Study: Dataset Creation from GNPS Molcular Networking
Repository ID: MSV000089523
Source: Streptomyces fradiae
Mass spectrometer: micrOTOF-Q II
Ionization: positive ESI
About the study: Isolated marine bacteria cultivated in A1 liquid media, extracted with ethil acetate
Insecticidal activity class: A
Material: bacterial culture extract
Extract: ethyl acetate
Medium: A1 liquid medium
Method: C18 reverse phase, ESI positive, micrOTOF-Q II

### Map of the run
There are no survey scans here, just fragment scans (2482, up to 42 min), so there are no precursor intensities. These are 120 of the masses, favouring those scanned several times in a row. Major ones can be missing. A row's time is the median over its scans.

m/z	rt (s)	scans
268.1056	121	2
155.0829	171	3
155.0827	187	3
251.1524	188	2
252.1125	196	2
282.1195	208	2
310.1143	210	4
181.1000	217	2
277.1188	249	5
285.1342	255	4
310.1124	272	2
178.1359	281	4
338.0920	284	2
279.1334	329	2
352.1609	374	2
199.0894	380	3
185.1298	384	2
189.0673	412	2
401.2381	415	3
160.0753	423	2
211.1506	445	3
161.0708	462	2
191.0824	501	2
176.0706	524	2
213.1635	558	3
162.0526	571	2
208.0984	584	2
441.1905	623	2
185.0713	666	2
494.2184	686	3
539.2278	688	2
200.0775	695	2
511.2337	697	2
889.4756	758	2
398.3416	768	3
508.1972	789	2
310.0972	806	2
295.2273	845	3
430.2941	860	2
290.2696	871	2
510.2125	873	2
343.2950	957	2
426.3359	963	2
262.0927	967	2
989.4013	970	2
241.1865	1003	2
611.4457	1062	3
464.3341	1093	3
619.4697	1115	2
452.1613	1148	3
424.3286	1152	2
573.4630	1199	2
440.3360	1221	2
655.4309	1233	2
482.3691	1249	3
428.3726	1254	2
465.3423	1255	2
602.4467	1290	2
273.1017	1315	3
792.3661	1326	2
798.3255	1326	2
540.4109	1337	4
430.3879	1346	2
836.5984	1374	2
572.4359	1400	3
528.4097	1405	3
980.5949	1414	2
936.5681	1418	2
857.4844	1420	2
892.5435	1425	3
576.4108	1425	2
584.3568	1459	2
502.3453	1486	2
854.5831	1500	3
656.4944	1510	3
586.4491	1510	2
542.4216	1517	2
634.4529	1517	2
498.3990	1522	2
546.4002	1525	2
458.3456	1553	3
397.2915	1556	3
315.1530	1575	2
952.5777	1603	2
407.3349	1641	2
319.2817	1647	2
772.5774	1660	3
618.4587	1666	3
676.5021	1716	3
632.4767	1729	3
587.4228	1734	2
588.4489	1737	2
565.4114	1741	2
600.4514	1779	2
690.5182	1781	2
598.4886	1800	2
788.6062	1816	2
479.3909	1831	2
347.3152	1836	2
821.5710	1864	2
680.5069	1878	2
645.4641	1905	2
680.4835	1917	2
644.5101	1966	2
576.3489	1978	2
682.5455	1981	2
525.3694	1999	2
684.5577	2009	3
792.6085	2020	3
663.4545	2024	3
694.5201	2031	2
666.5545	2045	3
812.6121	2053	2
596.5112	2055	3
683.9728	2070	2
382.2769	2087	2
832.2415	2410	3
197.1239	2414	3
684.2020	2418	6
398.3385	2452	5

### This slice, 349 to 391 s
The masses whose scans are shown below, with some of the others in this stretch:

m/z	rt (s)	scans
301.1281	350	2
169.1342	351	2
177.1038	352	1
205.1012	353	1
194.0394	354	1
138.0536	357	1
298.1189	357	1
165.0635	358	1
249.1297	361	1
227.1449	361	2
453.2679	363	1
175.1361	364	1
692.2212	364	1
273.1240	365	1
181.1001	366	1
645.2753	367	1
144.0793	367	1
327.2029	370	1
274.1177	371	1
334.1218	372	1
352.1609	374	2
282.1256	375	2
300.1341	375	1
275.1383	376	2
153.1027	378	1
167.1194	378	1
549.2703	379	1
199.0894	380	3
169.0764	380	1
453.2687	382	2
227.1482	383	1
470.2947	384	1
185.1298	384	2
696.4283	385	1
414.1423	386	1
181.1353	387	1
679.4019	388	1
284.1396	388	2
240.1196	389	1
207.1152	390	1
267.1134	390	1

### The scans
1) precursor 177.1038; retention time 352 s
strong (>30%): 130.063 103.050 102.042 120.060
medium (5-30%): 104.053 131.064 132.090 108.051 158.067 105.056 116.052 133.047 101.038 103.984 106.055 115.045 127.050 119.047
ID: Ion formula probably C10H13N2O+. A better scan would help confirm this. Much of the strong signal is not assigned to this ion.

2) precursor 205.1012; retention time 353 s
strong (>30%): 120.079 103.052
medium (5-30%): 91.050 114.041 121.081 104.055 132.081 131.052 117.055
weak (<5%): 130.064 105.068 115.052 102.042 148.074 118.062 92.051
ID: Possibly a dimer of the ion at 103.052. Ranked ion formulas (unconfirmed): C8H17N2O2S+ 0.32.

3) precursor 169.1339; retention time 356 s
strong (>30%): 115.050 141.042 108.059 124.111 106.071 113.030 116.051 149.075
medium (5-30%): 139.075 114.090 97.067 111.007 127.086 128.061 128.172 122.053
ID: Precursor loses C3H6 to 127.086, CH3NO to 124.111.

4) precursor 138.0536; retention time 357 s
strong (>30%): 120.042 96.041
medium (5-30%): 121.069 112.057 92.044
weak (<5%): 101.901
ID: Composition C7H8NO2+; not identified further. A better scan would help confirm this. Much of the strong signal is not assigned to this ion.

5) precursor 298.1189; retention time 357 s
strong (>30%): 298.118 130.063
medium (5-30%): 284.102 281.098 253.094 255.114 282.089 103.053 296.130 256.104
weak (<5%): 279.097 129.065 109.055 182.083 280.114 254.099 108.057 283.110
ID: Ion formula probably C16H16N3O3+. A better scan would help confirm this.
Peak assignments:
- 103.053: C8H7+
- 129.065: C5H9N2O2+
- 130.063: C9H8N+
- 253.094: C15H13N2O2+
- 255.114: C15H15N2O2+
- 256.104: C14H14N3O2+
- 282.089: C15H12N3O3+
- 284.102: C15H14N3O3+
- 298.118: C16H16N3O3+ precursor

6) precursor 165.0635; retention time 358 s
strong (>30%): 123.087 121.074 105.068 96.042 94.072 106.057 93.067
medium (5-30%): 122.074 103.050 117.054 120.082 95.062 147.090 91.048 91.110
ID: Precursor loses CO2 to 121.074. Small ions: 117.054 C5H9O3+, 95.062 C5H7N2+.

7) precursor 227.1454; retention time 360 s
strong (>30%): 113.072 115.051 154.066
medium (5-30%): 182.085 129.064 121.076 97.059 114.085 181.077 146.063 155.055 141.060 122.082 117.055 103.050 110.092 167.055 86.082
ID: Precursor loses C2H7N to 182.085.

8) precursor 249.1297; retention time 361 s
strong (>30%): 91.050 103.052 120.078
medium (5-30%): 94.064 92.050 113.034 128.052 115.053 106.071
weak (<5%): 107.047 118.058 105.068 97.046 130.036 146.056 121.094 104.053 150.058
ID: Ranked ion formulas (unconfirmed): C10H21N2O3S+ 0.47.

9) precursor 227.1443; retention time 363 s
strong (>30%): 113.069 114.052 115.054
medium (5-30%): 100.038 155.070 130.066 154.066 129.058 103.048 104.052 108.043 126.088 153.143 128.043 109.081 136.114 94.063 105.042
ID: Precursor loses C2H2O3 to 153.143.

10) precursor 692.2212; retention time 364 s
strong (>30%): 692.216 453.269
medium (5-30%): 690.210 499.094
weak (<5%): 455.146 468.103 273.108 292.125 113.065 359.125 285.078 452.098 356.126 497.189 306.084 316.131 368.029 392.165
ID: Ranked ion formulas (unconfirmed): C25H42NO21+ 0.18.

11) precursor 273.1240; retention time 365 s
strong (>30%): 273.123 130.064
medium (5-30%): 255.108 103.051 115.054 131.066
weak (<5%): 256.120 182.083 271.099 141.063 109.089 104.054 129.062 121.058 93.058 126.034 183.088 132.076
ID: Likely formula C15H16N2O3 ([M+H]+, ion C15H17N2O3+).
Peak assignments:
- 103.051: C3H7N2O2+
- 115.054: C9H7+
- 130.064: C9H8N+
- 273.123: C15H17N2O3+ precursor

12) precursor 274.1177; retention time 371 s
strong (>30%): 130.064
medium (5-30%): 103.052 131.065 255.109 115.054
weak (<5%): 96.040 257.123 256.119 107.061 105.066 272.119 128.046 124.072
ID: Likely formula C14H15N3O3 ([M+H]+, ion C14H16N3O3+).
Peak assignments:
- 103.052: C8H7+
- 115.054: C9H7+
- 130.064: C9H8N+

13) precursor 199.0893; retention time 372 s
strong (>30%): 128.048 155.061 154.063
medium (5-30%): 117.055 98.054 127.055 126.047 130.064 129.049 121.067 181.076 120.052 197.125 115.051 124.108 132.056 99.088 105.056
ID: Ion formula probably C12H11N2O+. A better scan would help confirm this.
Peak assignments:
- 127.055: C10H7+
- 128.048: C9H6N+
- 130.064: C9H8N+
- 154.063: C11H8N+
- 155.061: C10H7N2+
- 181.076: C12H9N2+

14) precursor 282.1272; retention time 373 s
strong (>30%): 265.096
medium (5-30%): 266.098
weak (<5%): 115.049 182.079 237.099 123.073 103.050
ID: Ion formula probably C16H16N3O2+.
Peak assignments:
- 115.049: C4H7N2O2+
- 265.096: C16H13N2O2+

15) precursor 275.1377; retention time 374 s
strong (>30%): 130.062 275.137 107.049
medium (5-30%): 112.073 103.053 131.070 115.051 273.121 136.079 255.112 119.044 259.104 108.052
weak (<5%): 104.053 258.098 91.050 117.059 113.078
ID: Likely formula C15H18N2O3 ([M+H]+, ion C15H19N2O3+).
Peak assignments:
- 103.053: C8H7+
- 107.049: C7H7O+
- 115.051: C4H7N2O2+
- 119.044: C3H7N2O3+
- 131.070: C6H11O3+
- 259.104: C14H15N2O3+
- 275.137: C15H19N2O3+ precursor

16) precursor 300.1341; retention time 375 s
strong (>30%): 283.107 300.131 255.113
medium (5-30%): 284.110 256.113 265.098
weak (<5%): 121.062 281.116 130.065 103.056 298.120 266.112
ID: Likely formula C16H17N3O3 ([M+H]+, ion C16H18N3O3+).
Peak assignments:
- 121.062: C3H9N2O3+
- 130.065: C9H8N+
- 255.113: C15H15N2O2+
- 265.098: C16H13N2O2+
- 283.107: C16H15N2O3+
- 300.131: C16H18N3O3+ precursor

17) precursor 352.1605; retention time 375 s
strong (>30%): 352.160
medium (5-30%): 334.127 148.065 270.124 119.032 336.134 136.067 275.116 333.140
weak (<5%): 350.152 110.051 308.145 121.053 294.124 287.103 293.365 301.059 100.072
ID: Not annotated.

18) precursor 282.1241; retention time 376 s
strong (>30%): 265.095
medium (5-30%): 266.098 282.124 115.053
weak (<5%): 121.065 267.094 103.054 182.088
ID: Composition C16H16N3O2+; not identified further.
Peak assignments:
- 115.053: C9H7+
- 121.065: C8H9O+
- 265.095: C16H13N2O2+
- 282.124: C16H16N3O2+ precursor

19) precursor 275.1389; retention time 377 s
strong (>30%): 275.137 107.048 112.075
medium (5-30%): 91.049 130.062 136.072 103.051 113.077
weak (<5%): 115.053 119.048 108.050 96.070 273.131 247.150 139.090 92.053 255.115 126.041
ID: Likely formula C15H18N2O3 ([M+H]+, ion C15H19N2O3+).
Peak assignments:
- 91.049: C2H7N2O2+
- 103.051: C3H7N2O2+
- 107.048: C7H7O+
- 112.075: C6H10NO+
- 115.053: C9H7+
- 119.048: C8H7O+

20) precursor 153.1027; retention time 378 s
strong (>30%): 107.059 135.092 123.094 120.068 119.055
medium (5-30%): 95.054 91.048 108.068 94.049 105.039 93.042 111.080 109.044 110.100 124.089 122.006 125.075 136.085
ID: Likely formula C8H12N2O ([M+H]+, ion C8H13N2O+).

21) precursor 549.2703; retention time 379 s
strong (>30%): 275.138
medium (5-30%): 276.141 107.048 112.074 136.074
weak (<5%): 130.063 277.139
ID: Elutes with scan 15, and together they fit one molecule, C15H18N2O3, as [M+H]+ there and [2M+H]+ here. Going by this scan only: Possibly a dimer of the ion at 275.138. Ranked ion formulas (unconfirmed): C33H38N2NaO4+ 0.30.

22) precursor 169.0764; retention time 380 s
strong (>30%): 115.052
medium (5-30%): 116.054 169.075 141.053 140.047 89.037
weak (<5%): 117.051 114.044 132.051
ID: Likely formula C11H8N2 ([M+H]+, ion C11H9N2+).
Peak assignments:
- 89.037: C7H5+
- 115.052: C9H7+
- 140.047: C10H6N+
- 169.075: C11H9N2+ precursor
Ranked candidates for C11H8N2 [M+H]+:
- 6% Norharman, c1ccc2c(c1)[nH]c1cnccc12
- 5% Carboline, c1ccc2c(c1)[nH]c1ncccc12
- 89% not listed

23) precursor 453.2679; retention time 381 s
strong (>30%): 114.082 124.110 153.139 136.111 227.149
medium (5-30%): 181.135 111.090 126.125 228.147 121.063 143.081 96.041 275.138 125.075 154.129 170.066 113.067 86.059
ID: Small ions: 153.139 C9H17N2+, 126.125 C8H16N+, 86.059 C4H8NO+.

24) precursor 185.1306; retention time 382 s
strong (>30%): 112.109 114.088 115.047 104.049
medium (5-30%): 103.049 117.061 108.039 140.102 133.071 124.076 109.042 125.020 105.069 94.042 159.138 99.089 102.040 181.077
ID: Ion formula probably C9H17N2O2+. A better scan would help confirm this. Much of the strong signal is not assigned to this ion.

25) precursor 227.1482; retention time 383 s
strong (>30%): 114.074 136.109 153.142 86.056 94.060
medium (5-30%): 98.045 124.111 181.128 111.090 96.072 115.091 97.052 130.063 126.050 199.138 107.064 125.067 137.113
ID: Not annotated.

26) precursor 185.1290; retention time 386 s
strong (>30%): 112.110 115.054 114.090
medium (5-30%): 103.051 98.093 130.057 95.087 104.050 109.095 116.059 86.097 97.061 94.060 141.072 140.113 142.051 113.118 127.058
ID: Ion formula probably C9H17N2O2+.
Peak assignments:
- 86.097: C5H12N+
- 95.087: C7H11+
- 103.051: C3H7N2O2+
- 104.050: C7H6N+
- 112.110: C7H14N+
- 114.090: C6H12NO+
Ranked candidates for C9H16N2O2 [M+H]+:
- 14% 3-methyl-6-(2-methylpropyl)piperazine-2,5-dione, CC(C)CC1NC(=O)C(C)NC1=O
- 3% 3-[(2S)-Butan-2-yl]-6-methylpiperazine-2,5-dione, CCC(C)C1NC(=O)C(C)NC1=O
- 83% not listed

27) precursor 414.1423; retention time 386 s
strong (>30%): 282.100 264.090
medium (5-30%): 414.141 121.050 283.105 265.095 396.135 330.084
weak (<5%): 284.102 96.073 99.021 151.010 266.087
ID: Likely formula C16H23N5O6S ([M+H]+, ion C16H24N5O6S+).
Peak assignments:
- 330.084: C11H16N5O5S+
- 396.135: C16H22N5O5S+
- 414.141: C16H24N5O6S+ precursor

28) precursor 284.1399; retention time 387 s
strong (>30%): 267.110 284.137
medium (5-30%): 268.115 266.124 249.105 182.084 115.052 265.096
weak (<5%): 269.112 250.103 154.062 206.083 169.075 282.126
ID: Reads as metal adduct ion.

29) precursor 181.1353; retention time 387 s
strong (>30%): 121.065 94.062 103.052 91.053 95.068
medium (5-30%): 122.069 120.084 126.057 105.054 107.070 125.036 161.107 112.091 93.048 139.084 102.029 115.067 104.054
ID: Ion formula probably C10H17N2O+. Much of the strong signal is not assigned to this ion.

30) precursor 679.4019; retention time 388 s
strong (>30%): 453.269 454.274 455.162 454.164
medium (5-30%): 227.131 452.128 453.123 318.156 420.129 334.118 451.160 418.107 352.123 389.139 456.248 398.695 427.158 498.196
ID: No annotation.

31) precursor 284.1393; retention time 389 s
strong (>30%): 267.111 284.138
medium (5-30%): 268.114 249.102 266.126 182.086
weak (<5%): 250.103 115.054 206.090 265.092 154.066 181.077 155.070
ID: Reads as metal adduct ion.

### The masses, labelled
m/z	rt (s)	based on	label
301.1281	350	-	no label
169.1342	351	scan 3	no label
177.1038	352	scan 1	tentatively C10H13N2O+ (the spectrum may be mixed)
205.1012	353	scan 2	no label
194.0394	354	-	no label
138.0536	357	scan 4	probably C7H8NO2+ (the spectrum may be mixed)
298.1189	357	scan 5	tentatively C16H16N3O3+
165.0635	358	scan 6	no label
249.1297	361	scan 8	no label
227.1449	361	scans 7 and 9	no label
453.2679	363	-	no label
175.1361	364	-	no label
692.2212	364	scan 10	no label
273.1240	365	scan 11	probably C15H16N2O3 [M+H]+
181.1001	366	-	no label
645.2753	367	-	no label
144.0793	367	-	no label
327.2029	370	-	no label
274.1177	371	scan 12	probably C14H15N3O3 [M+H]+
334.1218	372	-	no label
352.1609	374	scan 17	no label
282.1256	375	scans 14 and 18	tentatively C16H16N3O2+
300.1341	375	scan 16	probably C16H17N3O3 [M+H]+
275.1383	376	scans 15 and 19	probably C15H18N2O3 [M+H]+
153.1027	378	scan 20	probably C8H12N2O [M+H]+
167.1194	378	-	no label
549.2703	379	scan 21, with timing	probably [2M+H]+ of the molecule that gives 275.1383 (C15H18N2O3)
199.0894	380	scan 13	tentatively C12H11N2O+
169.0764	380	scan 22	probably C11H8N2 [M+H]+
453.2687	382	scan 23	no label
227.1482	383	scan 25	no label
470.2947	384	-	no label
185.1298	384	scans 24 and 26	tentatively C9H17N2O2+ (the spectrum may be mixed)
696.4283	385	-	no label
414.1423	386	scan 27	probably C16H23N5O6S [M+H]+
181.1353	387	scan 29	tentatively C10H17N2O+ (the spectrum may be mixed)
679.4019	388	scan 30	no label
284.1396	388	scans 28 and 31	probably a metal adduct ion
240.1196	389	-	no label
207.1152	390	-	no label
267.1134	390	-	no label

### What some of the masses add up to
- At 376 s, 2 masses probably come from one molecule, C15H18N2O3: 275.1383 [M+H]+ and 549.2703 [2M+H]+.